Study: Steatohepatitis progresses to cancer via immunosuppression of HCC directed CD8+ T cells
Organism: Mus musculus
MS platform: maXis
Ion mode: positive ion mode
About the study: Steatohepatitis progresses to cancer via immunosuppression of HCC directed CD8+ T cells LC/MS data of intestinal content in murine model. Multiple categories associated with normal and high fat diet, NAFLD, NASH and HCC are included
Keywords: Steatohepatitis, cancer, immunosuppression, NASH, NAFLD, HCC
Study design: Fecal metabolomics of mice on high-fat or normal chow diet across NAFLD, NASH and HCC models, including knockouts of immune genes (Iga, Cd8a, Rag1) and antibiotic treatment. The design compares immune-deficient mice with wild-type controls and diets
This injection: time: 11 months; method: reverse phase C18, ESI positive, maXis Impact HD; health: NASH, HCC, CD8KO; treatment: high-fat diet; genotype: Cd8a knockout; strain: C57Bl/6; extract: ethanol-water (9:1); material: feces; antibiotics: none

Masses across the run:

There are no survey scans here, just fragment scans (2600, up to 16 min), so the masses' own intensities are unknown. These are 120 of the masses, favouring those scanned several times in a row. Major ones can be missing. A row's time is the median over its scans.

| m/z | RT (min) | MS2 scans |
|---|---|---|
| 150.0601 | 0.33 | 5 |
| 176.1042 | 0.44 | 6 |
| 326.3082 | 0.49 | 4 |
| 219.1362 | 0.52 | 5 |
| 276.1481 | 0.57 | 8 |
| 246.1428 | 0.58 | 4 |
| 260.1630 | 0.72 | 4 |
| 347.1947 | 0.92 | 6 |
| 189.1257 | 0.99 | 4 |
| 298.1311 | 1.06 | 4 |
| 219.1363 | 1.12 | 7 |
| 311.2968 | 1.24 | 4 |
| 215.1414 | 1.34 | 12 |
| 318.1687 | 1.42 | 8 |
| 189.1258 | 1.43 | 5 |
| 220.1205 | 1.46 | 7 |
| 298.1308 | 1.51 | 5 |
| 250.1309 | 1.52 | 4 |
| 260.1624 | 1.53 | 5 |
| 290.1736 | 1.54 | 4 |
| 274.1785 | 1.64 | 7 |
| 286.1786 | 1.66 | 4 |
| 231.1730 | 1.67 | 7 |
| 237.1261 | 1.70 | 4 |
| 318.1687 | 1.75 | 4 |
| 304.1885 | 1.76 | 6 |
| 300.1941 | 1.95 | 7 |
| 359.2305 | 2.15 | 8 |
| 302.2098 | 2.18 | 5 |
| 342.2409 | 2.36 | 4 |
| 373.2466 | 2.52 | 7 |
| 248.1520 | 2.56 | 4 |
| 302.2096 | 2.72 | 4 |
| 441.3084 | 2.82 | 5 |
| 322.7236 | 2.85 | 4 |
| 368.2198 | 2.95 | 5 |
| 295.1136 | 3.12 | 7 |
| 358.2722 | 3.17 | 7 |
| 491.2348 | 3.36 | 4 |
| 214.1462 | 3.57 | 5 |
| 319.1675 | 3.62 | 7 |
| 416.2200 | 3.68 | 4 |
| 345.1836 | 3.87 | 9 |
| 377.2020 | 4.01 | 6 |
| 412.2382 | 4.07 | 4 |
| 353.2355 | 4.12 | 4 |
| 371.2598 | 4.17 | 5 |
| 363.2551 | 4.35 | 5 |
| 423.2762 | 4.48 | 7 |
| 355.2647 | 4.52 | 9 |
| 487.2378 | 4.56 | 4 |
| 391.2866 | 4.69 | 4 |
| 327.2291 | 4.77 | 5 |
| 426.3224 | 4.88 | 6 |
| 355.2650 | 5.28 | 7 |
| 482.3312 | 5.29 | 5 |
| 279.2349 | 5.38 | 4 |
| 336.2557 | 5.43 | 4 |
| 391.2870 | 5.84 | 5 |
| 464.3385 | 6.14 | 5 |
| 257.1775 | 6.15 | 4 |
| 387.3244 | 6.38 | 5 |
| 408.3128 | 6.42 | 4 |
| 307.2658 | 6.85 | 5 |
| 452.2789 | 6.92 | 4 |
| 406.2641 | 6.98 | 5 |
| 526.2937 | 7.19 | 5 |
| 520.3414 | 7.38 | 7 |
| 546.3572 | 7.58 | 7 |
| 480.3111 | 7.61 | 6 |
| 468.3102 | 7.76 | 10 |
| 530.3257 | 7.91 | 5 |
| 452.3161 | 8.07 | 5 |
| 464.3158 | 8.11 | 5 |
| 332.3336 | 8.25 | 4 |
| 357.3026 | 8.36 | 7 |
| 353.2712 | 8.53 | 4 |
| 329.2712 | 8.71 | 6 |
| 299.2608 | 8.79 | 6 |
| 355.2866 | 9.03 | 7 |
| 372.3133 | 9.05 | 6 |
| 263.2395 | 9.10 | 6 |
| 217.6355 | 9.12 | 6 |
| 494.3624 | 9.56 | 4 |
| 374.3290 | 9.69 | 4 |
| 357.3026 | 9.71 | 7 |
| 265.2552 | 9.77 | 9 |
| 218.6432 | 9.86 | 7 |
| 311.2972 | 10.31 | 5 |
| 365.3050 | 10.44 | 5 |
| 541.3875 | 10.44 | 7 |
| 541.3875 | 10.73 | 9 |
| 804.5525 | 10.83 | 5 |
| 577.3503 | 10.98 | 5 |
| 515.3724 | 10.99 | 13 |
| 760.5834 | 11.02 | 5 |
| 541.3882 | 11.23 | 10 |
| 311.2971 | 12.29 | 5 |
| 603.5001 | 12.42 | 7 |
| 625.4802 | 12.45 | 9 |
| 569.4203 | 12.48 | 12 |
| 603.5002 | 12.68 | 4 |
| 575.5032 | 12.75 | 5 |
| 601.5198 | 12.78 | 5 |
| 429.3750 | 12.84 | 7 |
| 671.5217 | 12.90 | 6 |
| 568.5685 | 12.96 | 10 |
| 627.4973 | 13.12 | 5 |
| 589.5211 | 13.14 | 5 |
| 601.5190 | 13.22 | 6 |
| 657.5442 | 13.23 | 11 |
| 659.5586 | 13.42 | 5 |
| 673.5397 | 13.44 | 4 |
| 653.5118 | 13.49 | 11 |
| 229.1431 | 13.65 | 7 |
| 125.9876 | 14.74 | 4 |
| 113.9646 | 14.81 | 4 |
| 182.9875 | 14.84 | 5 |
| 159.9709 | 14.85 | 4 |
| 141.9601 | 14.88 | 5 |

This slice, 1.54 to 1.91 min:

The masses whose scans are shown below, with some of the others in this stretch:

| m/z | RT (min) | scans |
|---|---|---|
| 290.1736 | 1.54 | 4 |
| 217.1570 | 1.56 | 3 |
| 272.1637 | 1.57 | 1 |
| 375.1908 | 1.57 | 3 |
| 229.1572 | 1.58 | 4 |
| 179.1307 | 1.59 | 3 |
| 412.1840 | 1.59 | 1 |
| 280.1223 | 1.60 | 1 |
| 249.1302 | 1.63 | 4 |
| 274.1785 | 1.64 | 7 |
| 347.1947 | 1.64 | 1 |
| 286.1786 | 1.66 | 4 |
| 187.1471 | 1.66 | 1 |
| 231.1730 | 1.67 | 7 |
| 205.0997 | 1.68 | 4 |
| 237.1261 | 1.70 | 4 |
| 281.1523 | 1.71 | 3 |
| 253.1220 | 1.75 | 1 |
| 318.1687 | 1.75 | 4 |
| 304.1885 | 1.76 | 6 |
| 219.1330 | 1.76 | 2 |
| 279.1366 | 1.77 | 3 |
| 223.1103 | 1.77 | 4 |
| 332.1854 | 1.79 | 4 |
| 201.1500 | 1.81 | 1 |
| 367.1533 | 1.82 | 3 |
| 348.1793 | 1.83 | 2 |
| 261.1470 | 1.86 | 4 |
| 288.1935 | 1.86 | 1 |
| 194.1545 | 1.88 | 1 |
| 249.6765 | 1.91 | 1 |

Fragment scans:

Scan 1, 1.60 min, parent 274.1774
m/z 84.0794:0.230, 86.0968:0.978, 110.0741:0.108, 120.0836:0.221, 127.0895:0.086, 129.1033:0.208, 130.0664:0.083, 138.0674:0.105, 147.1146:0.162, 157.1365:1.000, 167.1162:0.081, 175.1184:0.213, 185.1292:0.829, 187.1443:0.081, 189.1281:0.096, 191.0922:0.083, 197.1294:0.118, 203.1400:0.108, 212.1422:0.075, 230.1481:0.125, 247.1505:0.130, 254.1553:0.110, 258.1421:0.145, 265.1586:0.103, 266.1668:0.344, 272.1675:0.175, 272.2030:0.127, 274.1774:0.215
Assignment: Ion C12H24N3O4+, likely [M+H]+ of C12H23N3O4; structure open.
Peaks: 84.0794 = C5H10N+ | 86.0968 = C5H12N+ | 129.1033 = C6H13N2O+ | 130.0664 = C9H8N+ | 138.0674 = C6H8N3O+ | 147.1146 = C6H15N2O2+ | 185.1292 = C9H17N2O2+ loss of C3H7NO2 | 187.1443 = C9H19N2O2+ loss of C3H5NO2 | 197.1294 = C10H17N2O2+ loss of C2H7NO2 | 203.1400 = C9H19N2O3+ loss of C3H5NO | 274.1774 = precursor

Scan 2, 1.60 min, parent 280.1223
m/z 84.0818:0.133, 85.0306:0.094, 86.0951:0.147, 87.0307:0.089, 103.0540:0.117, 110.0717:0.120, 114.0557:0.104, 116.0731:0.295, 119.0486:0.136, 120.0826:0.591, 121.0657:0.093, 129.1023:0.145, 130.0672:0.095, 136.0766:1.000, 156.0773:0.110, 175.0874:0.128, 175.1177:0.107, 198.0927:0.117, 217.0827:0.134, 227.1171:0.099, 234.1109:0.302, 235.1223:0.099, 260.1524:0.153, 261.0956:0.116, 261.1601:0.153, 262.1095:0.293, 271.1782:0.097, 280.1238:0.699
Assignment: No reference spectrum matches. No confident formula. Fragments with one fitting formula: 116.0731 C5H10NO2+, 86.0951 C5H12N+, 85.0306 C4H5O2+, 84.0818 C5H10N+.

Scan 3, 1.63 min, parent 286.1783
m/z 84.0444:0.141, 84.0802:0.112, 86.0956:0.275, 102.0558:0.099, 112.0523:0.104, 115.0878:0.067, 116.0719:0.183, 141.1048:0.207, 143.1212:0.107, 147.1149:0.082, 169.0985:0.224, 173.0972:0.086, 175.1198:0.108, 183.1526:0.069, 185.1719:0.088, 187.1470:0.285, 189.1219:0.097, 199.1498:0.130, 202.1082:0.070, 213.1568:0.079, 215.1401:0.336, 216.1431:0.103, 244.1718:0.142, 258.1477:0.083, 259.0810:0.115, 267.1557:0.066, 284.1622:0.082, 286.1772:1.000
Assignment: [M+H]+ of C13H23N3O4; a weak lead is Ala-Pro-Val, CC(N)C(=O)N1CCCC1C(=O)NC(C(=O)O)C(C)C or something close to it. This scan alone may not settle the call.
Peaks: 84.0444 = C4H6NO+ | 84.0802 = C5H10N+ | 86.0956 = C5H12N+ | 102.0558 = C4H8NO2+ | 112.0523 = C4H6N3O+ | 115.0878 = C5H11N2O+ | 116.0719 = C5H10NO2+ | 141.1048 = C7H13N2O+ | 147.1149 = C6H15N2O2+ | 169.0985 = C8H13N2O2+ | 173.0972 = C12H13O+ | 187.1470 = C9H19N2O2+ loss of C4H5NO2 | 202.1082 = C9H16NO4+ loss of C4H8N2 | 215.1401 = C10H19N2O3+ loss of C3H5NO | 258.1477 = C11H20N3O4+ loss of C2H4 | 286.1772 = precursor

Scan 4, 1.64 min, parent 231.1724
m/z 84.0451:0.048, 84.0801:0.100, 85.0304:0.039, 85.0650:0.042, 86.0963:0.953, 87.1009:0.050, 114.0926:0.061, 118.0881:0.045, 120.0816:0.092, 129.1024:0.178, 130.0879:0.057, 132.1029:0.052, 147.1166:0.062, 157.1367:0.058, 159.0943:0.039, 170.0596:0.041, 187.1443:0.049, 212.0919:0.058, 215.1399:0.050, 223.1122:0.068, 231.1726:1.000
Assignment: Ion C11H23N2O3+, likely [M+H]+ of C11H22N2O3; structure open. Class: Carboxylic acids and derivatives.
Peaks: 84.0451 = C4H6NO+ | 84.0801 = C5H10N+ | 85.0304 = C4H5O2+ | 85.0650 = C5H9O+ | 86.0963 = C5H12N+ | 114.0926 = C6H12NO+ | 118.0881 = C5H12NO2+ | 120.0816 = C8H10N+ | 129.1024 = C6H13N2O+ | 130.0879 = C6H12NO2+ | 132.1029 = C6H14NO2+ loss of C5H9NO | 187.1443 = C9H19N2O2+ loss of C2H4O | 215.1399 = C10H19N2O3+ loss of CH4 | 231.1726 = precursor
Candidates for C11H22N2O3 [M+H]+, with the chance of each: CCCCNCC(=O)NC(C(=O)O)C(C)C (0.06) | Leucylvaline, CC(C)CC(N)C(=O)NC(C(=O)O)C(C)C (0.04) | none of these (0.90)

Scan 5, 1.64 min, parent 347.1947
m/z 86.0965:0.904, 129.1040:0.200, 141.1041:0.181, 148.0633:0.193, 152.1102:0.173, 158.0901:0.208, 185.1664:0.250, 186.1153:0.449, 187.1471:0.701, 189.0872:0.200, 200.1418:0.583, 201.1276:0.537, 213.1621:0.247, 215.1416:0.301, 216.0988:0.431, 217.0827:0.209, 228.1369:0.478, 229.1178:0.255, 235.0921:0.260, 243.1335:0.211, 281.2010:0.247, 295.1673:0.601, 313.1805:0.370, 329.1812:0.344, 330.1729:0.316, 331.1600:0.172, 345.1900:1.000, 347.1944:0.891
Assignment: Ion C14H27N4O6+, likely [M+H]+ of C14H26N4O6; structure open. Class: Polypeptides. This scan alone may not settle the call.
Peaks: 86.0965 = C5H12N+ | 129.1040 = C6H13N2O+ | 141.1041 = C7H13N2O+ | 185.1664 = C10H21N2O+ | 186.1153 = C9H16NO3+ | 189.0872 = C7H13N2O4+ | 213.1621 = C11H21N2O2+ | 215.1416 = C10H19N2O3+ | 216.0988 = C8H14N3O4+ | 217.0827 = C8H13N2O5+ | 228.1369 = C10H18N3O3+ | 235.0921 = C8H15N2O6+ | 329.1812 = C14H25N4O5+ loss of H2O | 331.1600 = C13H23N4O6+ loss of CH4

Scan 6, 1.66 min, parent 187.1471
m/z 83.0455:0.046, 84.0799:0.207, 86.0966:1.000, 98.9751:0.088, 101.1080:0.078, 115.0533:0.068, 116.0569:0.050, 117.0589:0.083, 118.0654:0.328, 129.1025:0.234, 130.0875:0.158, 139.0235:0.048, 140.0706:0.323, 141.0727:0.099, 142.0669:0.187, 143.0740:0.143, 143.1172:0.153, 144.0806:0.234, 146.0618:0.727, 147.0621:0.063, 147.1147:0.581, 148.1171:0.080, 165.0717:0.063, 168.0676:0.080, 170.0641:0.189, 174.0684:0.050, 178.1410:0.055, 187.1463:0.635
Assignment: Ion C9H19N2O2+, likely [M+H]+ of C9H18N2O2; structure open.
Peaks: 84.0799 = C5H10N+ | 86.0966 = C5H12N+ | 101.1080 = C5H13N2+ loss of C4H6O2 | 129.1025 = C6H13N2O+ loss of C3H6O | 130.0875 = C6H12NO2+ loss of C3H7N | 143.1172 = C7H15N2O+ loss of C2H4O | 147.1147 = C6H15N2O2+ loss of C3H4 | 187.1463 = precursor

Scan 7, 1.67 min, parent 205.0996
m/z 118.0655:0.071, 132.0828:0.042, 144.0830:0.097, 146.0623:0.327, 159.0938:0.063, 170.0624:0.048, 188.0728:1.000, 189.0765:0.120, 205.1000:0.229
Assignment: [M+H]+ of C11H12N2O2, probably Tryptophan, NC(Cc1c[nH]c2ccccc12)C(=O)O. Class: Indoles and derivatives.
Peaks: 118.0655 = C8H8N+ (*c1c[nH]c2ccccc12) | 132.0828 = C9H10N+ (*Cc1c[nH]c2ccccc12) | 144.0830 = C10H10N+ loss of CH3NO2 | 146.0623 = C9H8NO+ loss of C2H5NO | 159.0938 = C10H11N2+ tryptophan immonium | 170.0624 = C11H8NO+ loss of H2O + NH3 | 188.0728 = C11H10NO2+ loss of NH3 | 205.1000 = precursor
Candidates for C11H12N2O2 [M+H]+, with the chance of each: Tryptophan, NC(Cc1c[nH]c2ccccc12)C(=O)O (0.84) | none of these (0.16)

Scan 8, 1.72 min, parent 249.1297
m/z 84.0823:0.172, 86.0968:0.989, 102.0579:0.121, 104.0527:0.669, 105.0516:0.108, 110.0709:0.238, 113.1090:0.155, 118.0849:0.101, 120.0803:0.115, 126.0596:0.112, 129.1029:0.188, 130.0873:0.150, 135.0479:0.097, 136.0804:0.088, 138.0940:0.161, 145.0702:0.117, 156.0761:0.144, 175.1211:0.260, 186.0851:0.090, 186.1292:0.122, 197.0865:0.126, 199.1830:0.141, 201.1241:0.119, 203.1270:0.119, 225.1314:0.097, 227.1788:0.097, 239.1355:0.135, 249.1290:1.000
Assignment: [M+H]+ of C10H20N2O3S; a weak lead is met-val, CSCCC(N)C(=O)NC(C(=O)O)C(C)C or something close to it. Class: Carboxylic acids and derivatives. This scan alone may not settle the call.
Peaks: 84.0823 = C5H10N+ | 86.0968 = C5H12N+ | 104.0527 = C4H10NS+ | 113.1090 = C6H13N2+ | 120.0803 = C8H10N+ | 129.1029 = C6H13N2O+ | 130.0873 = C6H12NO2+ | 135.0479 = C5H11O2S+ | 136.0804 = C5H14NOS+ | 138.0940 = C8H12NO+ | 145.0702 = C7H13OS+ | 201.1241 = C9H17N2O3+ loss of CH4S | 249.1290 = precursor
Candidates for C10H20N2O3S [M+H]+, with the chance of each: met-val, CSCCC(N)C(=O)NC(C(=O)O)C(C)C (0.40) | none of these (0.60)

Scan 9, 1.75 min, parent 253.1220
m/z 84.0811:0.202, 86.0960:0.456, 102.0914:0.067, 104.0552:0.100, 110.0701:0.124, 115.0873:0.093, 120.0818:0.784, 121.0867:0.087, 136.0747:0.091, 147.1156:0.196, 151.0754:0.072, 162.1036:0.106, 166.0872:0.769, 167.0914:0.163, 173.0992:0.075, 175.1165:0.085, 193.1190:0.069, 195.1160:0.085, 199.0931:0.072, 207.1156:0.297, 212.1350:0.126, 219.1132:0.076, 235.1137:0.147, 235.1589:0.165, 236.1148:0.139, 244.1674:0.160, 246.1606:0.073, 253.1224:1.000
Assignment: Likely Ser-phe, NC(CO)C(=O)NC(Cc1ccccc1)C(=O)O or a close isomer (C12H16N2O4, [M+H]+). Class: Carboxylic acids and derivatives.
Peaks: 84.0811 = C5H10N+ | 86.0960 = C5H12N+ | 102.0914 = C5H12NO+ | 115.0873 = C5H11N2O+ | 120.0818 = C8H10N+ | 136.0747 = C8H10NO+ | 151.0754 = C9H11O2+ | 166.0872 = C9H12NO2+ loss of C3H5NO2 | 195.1160 = C10H15N2O2+ loss of C2H2O2 | 207.1156 = C11H15N2O2+ loss of CH2O2 | 253.1224 = precursor

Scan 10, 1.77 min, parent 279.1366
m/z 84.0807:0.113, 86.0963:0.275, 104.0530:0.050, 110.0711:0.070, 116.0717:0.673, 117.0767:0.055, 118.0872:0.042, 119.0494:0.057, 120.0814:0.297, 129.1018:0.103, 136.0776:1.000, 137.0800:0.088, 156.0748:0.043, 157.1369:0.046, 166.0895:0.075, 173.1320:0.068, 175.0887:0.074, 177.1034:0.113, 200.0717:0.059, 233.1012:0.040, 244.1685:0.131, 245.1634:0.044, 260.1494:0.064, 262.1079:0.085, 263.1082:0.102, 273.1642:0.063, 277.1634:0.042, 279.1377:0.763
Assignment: [M+H]+ of C14H18N2O4; a weak lead is tyrosyl-proline, NC(Cc1ccc(O)cc1)C(=O)N1CCCC1C(=O)O or something close to it.
Peaks: 84.0807 = C5H10N+ | 86.0963 = C5H12N+ | 116.0717 = C5H10NO2+ | 118.0872 = C5H12NO2+ | 119.0494 = C8H7O+ | 120.0814 = C8H10N+ | 129.1018 = C6H13N2O+ | 136.0776 = C8H10NO+ | 173.1320 = C13H17+ | 175.0887 = C10H11N2O+ | 177.1034 = C10H13N2O+ | 200.0717 = C12H10NO2+ | 262.1079 = C14H16NO4+ loss of NH3 | 279.1377 = precursor

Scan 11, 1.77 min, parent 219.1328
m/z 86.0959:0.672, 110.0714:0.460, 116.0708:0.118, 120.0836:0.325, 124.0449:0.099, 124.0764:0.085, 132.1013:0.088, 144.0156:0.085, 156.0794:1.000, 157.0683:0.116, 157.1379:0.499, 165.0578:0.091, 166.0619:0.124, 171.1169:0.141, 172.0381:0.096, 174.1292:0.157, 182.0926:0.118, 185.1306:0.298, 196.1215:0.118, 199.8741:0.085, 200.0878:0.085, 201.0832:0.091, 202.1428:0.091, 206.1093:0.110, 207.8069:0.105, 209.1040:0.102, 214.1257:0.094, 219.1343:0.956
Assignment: Ion C9H19N2O4+, likely [M+H]+ of C9H18N2O4; structure open. This scan alone may not settle the call.
Peaks: 86.0959 = C5H12N+ | 116.0708 = C5H10NO2+ | 124.0764 = C7H10NO+ | 132.1013 = C6H14NO2+ loss of C3H5NO2 | 219.1343 = precursor
Candidates for C9H18N2O4 [M+H]+, with the chance of each: Serylleucine, CC(C)CC(NC(=O)C(N)CO)C(=O)O (0.11) | CC(C)CC(NC(=O)C(O)CN)C(=O)O (0.06) | Ser-Ile, CCC(C)C(NC(=O)C(N)CO)C(=O)O (0.03) | none of these (0.80)

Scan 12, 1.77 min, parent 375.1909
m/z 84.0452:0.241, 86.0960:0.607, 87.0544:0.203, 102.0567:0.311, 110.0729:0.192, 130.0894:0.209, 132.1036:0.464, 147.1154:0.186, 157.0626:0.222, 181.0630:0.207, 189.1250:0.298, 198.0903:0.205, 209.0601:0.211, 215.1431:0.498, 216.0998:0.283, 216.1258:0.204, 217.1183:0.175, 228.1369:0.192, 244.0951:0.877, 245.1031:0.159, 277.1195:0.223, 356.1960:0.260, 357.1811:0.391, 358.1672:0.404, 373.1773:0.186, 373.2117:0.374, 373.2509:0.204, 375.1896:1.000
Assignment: Ion C15H27N4O7+, likely [M+H]+ of C15H26N4O7; structure open. This scan alone may not settle the call.
Peaks: 84.0452 = C4H6NO+ | 86.0960 = C5H12N+ | 87.0544 = C3H7N2O+ | 102.0567 = C4H8NO2+ | 110.0729 = C5H8N3+ | 132.1036 = C6H14NO2+ | 147.1154 = C6H15N2O2+ | 157.0626 = C6H9N2O3+ | 181.0630 = C8H9N2O3+ | 189.1250 = C8H17N2O3+ | 216.0998 = C8H14N3O4+ | 216.1258 = C10H18NO4+ | 217.1183 = C9H17N2O4+ | 228.1369 = C10H18N3O3+ | 244.0951 = C9H14N3O5+ | 277.1195 = C14H17N2O4+ | 357.1811 = C15H25N4O6+ loss of H2O | 358.1672 = C15H24N3O7+ loss of NH3 | 375.1896 = precursor

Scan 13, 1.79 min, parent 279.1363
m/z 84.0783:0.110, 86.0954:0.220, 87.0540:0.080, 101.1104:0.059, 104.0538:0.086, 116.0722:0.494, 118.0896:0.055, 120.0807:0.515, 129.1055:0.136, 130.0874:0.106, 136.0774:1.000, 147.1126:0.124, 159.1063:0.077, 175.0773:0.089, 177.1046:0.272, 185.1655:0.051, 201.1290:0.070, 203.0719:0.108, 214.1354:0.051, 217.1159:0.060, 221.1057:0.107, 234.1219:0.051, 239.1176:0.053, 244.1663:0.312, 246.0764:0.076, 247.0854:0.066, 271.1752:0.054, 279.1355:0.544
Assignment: Ion formula probably C14H19N2O4+. Class: Carboxylic acids and derivatives.
Peaks: 86.0954 = C5H12N+ | 87.0540 = C3H7N2O+ | 116.0722 = C5H10NO2+ | 120.0807 = C8H10N+ | 130.0874 = C6H12NO2+ | 136.0774 = C8H10NO+ | 147.1126 = C6H15N2O2+ | 175.0773 = C11H11O2+ | 177.1046 = C10H13N2O+ | 203.0719 = C12H11O3+ loss of C2H8N2O | 279.1355 = precursor

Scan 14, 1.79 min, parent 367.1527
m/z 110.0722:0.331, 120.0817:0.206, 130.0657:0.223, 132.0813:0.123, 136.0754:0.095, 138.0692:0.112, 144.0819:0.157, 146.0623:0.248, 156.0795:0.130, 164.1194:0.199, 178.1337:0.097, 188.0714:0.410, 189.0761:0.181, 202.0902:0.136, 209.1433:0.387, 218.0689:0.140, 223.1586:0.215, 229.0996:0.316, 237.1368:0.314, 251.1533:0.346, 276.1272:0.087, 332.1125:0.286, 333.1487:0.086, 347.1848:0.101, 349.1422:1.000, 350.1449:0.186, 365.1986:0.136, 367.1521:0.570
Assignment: [M+H]+ of C17H22N2O7; a weak lead is 1-beta-D-Glucopyranosyl-L-tryptophan, NC(Cc1cn(C2OC(CO)C(O)C(O)C2O)c2ccccc12)C(=O)O or something close to it. This scan alone may not settle the call.
Peaks: 120.0817 = C8H10N+ | 130.0657 = C9H8N+ | 132.0813 = C9H10N+ | 136.0754 = C8H10NO+ | 144.0819 = C10H10N+ | 146.0623 = C9H8NO+ | 188.0714 = C11H10NO2+ | 218.0689 = C8H12NO6+ | 229.0996 = C13H13N2O2+ | 276.1272 = C15H18NO4+ loss of C2H5NO3 | 332.1125 = C17H18NO6+ loss of H2O + NH3 | 349.1422 = C17H21N2O6+ loss of H2O | 367.1521 = precursor
Candidates for C17H22N2O7 [M+H]+, with the chance of each: 1-beta-D-Glucopyranosyl-L-tryptophan, NC(Cc1cn(C2OC(CO)C(O)C(O)C2O)c2ccccc12)C(=O)O (0.15) | Tryptophan 2-C-mannoside, NC(Cc1c(C2OC(CO)C(O)C(O)C2O)[nH]c2ccccc12)C(=O)O (0.03) | none of these (0.82)

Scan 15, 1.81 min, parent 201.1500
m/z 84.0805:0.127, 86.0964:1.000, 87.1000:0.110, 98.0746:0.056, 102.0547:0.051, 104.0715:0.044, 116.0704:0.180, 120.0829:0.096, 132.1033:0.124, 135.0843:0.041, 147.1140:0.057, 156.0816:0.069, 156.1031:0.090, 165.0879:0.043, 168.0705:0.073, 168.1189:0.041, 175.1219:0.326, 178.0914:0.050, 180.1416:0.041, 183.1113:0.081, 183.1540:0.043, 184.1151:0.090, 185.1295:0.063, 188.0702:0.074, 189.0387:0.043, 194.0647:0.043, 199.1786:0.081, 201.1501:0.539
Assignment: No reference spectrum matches. No confident formula.

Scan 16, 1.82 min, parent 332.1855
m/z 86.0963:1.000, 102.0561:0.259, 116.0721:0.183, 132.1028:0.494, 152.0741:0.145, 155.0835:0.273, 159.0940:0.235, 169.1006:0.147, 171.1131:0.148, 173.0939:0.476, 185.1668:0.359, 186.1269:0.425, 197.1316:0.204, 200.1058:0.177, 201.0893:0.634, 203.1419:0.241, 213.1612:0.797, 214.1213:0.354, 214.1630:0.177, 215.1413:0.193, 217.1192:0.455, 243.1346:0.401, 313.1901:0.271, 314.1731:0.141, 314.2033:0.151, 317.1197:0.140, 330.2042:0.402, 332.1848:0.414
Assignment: Ion C14H26N3O6+, likely [M+H]+ of C14H25N3O6; structure open.
Peaks: 86.0963 = C5H12N+ | 102.0561 = C4H8NO2+ | 116.0721 = C5H10NO2+ | 132.1028 = C6H14NO2+ | 155.0835 = C7H11N2O2+ | 159.0940 = C10H11N2+ | 169.1006 = C13H13+ | 171.1131 = C8H15N2O2+ | 173.0939 = C7H13N2O3+ | 185.1668 = C10H21N2O+ | 197.1316 = C10H17N2O2+ | 201.0893 = C8H13N2O4+ | 203.1419 = C9H19N2O3+ | 213.1612 = C11H21N2O2+ | 215.1413 = C10H19N2O3+ | 217.1192 = C9H17N2O4+ | 243.1346 = C11H19N2O4+ loss of C3H7NO2 | 314.1731 = C14H24N3O5+ loss of H2O | 332.1848 = precursor

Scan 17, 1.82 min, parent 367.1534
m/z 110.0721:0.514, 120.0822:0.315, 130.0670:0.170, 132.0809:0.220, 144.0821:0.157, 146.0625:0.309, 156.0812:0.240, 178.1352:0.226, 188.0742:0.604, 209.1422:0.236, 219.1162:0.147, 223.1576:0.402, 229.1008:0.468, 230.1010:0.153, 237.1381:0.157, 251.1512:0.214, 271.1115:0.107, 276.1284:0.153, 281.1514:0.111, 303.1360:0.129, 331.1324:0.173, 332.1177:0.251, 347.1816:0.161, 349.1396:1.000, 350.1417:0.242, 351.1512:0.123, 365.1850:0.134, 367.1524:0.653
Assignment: Ion formula probably C17H23N2O7+. This scan alone may not settle the call.
Peaks: 120.0822 = C8H10N+ | 130.0670 = C9H8N+ | 132.0809 = C9H10N+ | 144.0821 = C10H10N+ | 146.0625 = C9H8NO+ | 156.0812 = C11H10N+ | 219.1162 = C12H15N2O2+ | 229.1008 = C13H13N2O2+ | 230.1010 = C10H16NO5+ | 237.1381 = C16H17N2+ | 271.1115 = C15H15N2O3+ | 281.1514 = C14H21N2O4+ loss of C3H2O3 | 303.1360 = C16H19N2O4+ loss of CH2O2 + H2O | 331.1324 = C17H19N2O5+ loss of 2 H2O | 332.1177 = C17H18NO6+ loss of H2O + NH3 | 349.1396 = C17H21N2O6+ loss of H2O | 367.1524 = precursor
Candidates for C17H22N2O7 [M+H]+, with the chance of each: N-(1-Deoxy-1-fructosyl)tryptophan, O=C(O)C(Cc1c[nH]c2ccccc12)NCC1(O)OC(CO)C(O)C1O (0.13) | O=C(O)C(Cc1c[nH]c2ccccc12)NCC(=O)C(O)C(O)C(O)CO (0.11) | none of these (0.76)

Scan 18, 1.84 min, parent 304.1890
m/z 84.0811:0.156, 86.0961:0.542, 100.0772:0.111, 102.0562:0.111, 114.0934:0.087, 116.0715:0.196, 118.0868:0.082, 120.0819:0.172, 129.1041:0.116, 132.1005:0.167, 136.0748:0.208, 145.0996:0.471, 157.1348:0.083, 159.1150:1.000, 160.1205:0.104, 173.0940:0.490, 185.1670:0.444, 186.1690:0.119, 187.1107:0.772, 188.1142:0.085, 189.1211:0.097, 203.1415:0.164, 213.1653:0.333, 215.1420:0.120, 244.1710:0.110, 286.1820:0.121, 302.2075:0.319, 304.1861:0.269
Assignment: Ion C13H26N3O5+, likely [M+H]+ of C13H25N3O5; structure open.
Peaks: 84.0811 = C5H10N+ | 86.0961 = C5H12N+ | 100.0772 = C5H10NO+ | 102.0562 = C4H8NO2+ | 114.0934 = C6H12NO+ | 116.0715 = C5H10NO2+ | 118.0868 = C5H12NO2+ | 120.0819 = C8H10N+ | 129.1041 = C6H13N2O+ | 136.0748 = C8H10NO+ | 145.0996 = C6H13N2O2+ | 157.1348 = C8H17N2O+ | 159.1150 = C7H15N2O2+ | 173.0940 = C7H13N2O3+ | 185.1670 = C10H21N2O+ | 203.1415 = C9H19N2O3+ | 215.1420 = C10H19N2O3+ loss of C3H7NO2 | 304.1861 = precursor

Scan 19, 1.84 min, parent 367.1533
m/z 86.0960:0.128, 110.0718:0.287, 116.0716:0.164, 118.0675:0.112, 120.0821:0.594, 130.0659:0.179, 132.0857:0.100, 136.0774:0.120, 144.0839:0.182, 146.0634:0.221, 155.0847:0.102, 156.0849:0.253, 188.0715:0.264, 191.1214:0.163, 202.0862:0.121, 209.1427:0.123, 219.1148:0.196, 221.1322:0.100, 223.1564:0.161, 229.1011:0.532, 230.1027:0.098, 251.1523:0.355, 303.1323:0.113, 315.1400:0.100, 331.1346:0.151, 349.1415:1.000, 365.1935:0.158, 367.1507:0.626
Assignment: Ion formula probably C17H23N2O7+.
Peaks: 86.0960 = C5H12N+ | 116.0716 = C5H10NO2+ | 118.0675 = C8H8N+ | 120.0821 = C8H10N+ | 130.0659 = C9H8N+ | 136.0774 = C8H10NO+ | 155.0847 = C12H11+ | 188.0715 = C11H10NO2+ | 202.0862 = C12H12NO2+ | 219.1148 = C12H15N2O2+ | 221.1322 = C12H17N2O2+ | 229.1011 = C13H13N2O2+ | 331.1346 = C17H19N2O5+ loss of 2 H2O | 349.1415 = C17H21N2O6+ loss of H2O | 367.1507 = precursor

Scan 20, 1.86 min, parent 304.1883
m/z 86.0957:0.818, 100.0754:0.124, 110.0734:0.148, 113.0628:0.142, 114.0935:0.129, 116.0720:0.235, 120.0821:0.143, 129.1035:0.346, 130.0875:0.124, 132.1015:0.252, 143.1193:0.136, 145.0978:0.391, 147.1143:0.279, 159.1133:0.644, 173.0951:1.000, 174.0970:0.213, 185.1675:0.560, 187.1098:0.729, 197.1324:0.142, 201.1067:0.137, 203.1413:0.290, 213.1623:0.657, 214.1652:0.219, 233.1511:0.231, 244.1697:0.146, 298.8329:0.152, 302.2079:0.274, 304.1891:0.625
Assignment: Ion formula probably C13H26N3O5+.
Peaks: 86.0957 = C5H12N+ | 100.0754 = C5H10NO+ | 114.0935 = C6H12NO+ | 116.0720 = C5H10NO2+ | 120.0821 = C8H10N+ | 129.1035 = C6H13N2O+ | 130.0875 = C6H12NO2+ | 132.1015 = C6H14NO2+ | 143.1193 = C7H15N2O+ | 145.0978 = C6H13N2O2+ | 147.1143 = C6H15N2O2+ | 159.1133 = C7H15N2O2+ | 185.1675 = C10H21N2O+ | 187.1098 = C8H15N2O3+ | 203.1413 = C9H19N2O3+ | 213.1623 = C11H21N2O2+ loss of C2H5NO3 | 233.1511 = C10H21N2O4+ loss of C3H5NO | 244.1697 = C11H22N3O3+ loss of C2H4O2 | 304.1891 = precursor

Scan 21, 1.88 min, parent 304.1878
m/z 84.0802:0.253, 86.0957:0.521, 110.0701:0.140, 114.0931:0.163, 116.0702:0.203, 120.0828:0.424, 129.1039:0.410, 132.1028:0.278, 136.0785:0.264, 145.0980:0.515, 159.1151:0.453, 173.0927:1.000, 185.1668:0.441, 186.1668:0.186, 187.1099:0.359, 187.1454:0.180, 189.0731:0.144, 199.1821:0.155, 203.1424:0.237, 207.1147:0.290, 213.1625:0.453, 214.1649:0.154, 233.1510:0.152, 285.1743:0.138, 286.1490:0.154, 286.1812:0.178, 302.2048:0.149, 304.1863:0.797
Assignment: Ion C13H26N3O5+, likely [M+H]+ of C13H25N3O5; structure open.
Peaks: 84.0802 = C5H10N+ | 86.0957 = C5H12N+ | 110.0701 = C5H8N3+ | 114.0931 = C6H12NO+ | 116.0702 = C5H10NO2+ | 120.0828 = C8H10N+ | 129.1039 = C6H13N2O+ | 132.1028 = C6H14NO2+ | 145.0980 = C6H13N2O2+ | 159.1151 = C7H15N2O2+ | 173.0927 = C7H13N2O3+ | 185.1668 = C10H21N2O+ | 187.1099 = C8H15N2O3+ | 187.1454 = C9H19N2O2+ | 199.1821 = C11H23N2O+ | 207.1147 = C11H15N2O2+ | 213.1625 = C11H21N2O2+ loss of C2H5NO3 | 233.1510 = C10H21N2O4+ loss of C3H5NO | 286.1812 = C13H24N3O4+ loss of H2O | 304.1863 = precursor

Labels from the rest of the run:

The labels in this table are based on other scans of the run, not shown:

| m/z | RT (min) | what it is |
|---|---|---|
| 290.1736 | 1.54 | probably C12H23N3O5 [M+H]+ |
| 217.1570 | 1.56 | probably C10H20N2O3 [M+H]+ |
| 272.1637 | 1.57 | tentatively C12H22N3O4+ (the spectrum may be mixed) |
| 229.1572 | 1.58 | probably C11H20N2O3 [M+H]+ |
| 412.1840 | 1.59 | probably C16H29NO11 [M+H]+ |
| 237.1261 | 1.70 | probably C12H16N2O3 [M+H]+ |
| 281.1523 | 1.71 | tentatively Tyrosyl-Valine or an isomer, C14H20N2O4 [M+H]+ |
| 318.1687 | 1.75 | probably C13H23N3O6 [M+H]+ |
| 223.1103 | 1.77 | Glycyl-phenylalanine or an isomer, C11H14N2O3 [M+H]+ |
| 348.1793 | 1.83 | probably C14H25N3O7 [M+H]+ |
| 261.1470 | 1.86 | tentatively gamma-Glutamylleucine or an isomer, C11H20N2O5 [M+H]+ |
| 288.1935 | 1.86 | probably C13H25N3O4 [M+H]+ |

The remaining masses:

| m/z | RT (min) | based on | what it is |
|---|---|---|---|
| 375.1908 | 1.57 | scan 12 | probably C15H26N4O7 [M+H]+ |
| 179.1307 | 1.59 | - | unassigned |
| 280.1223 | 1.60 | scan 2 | unassigned |
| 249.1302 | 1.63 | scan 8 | tentatively met-val or an isomer, C10H20N2O3S [M+H]+ |
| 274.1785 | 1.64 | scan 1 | probably C12H23N3O4 [M+H]+ |
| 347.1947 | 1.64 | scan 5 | probably C14H26N4O6 [M+H]+ |
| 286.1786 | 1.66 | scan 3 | tentatively Ala-Pro-Val or an isomer, C13H23N3O4 [M+H]+ |
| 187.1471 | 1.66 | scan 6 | probably C9H18N2O2 [M+H]+ |
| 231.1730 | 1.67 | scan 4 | probably C11H22N2O3 [M+H]+ |
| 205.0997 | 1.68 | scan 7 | likely Tryptophan, C11H12N2O2 [M+H]+ |
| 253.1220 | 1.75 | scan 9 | likely Ser-phe or an isomer, C12H16N2O4 [M+H]+ |
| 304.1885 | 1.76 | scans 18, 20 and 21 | probably C13H25N3O5 [M+H]+ |
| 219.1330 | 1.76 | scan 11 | probably C9H18N2O4 [M+H]+ |
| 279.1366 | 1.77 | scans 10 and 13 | tentatively tyrosyl-proline or an isomer, C14H18N2O4 [M+H]+ |
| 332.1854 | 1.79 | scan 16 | probably C14H25N3O6 [M+H]+ |
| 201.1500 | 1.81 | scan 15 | unassigned |
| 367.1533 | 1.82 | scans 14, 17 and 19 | tentatively 1-beta-D-Glucopyranosyl-L-tryptophan or an isomer, C17H22N2O7 [M+H]+ |
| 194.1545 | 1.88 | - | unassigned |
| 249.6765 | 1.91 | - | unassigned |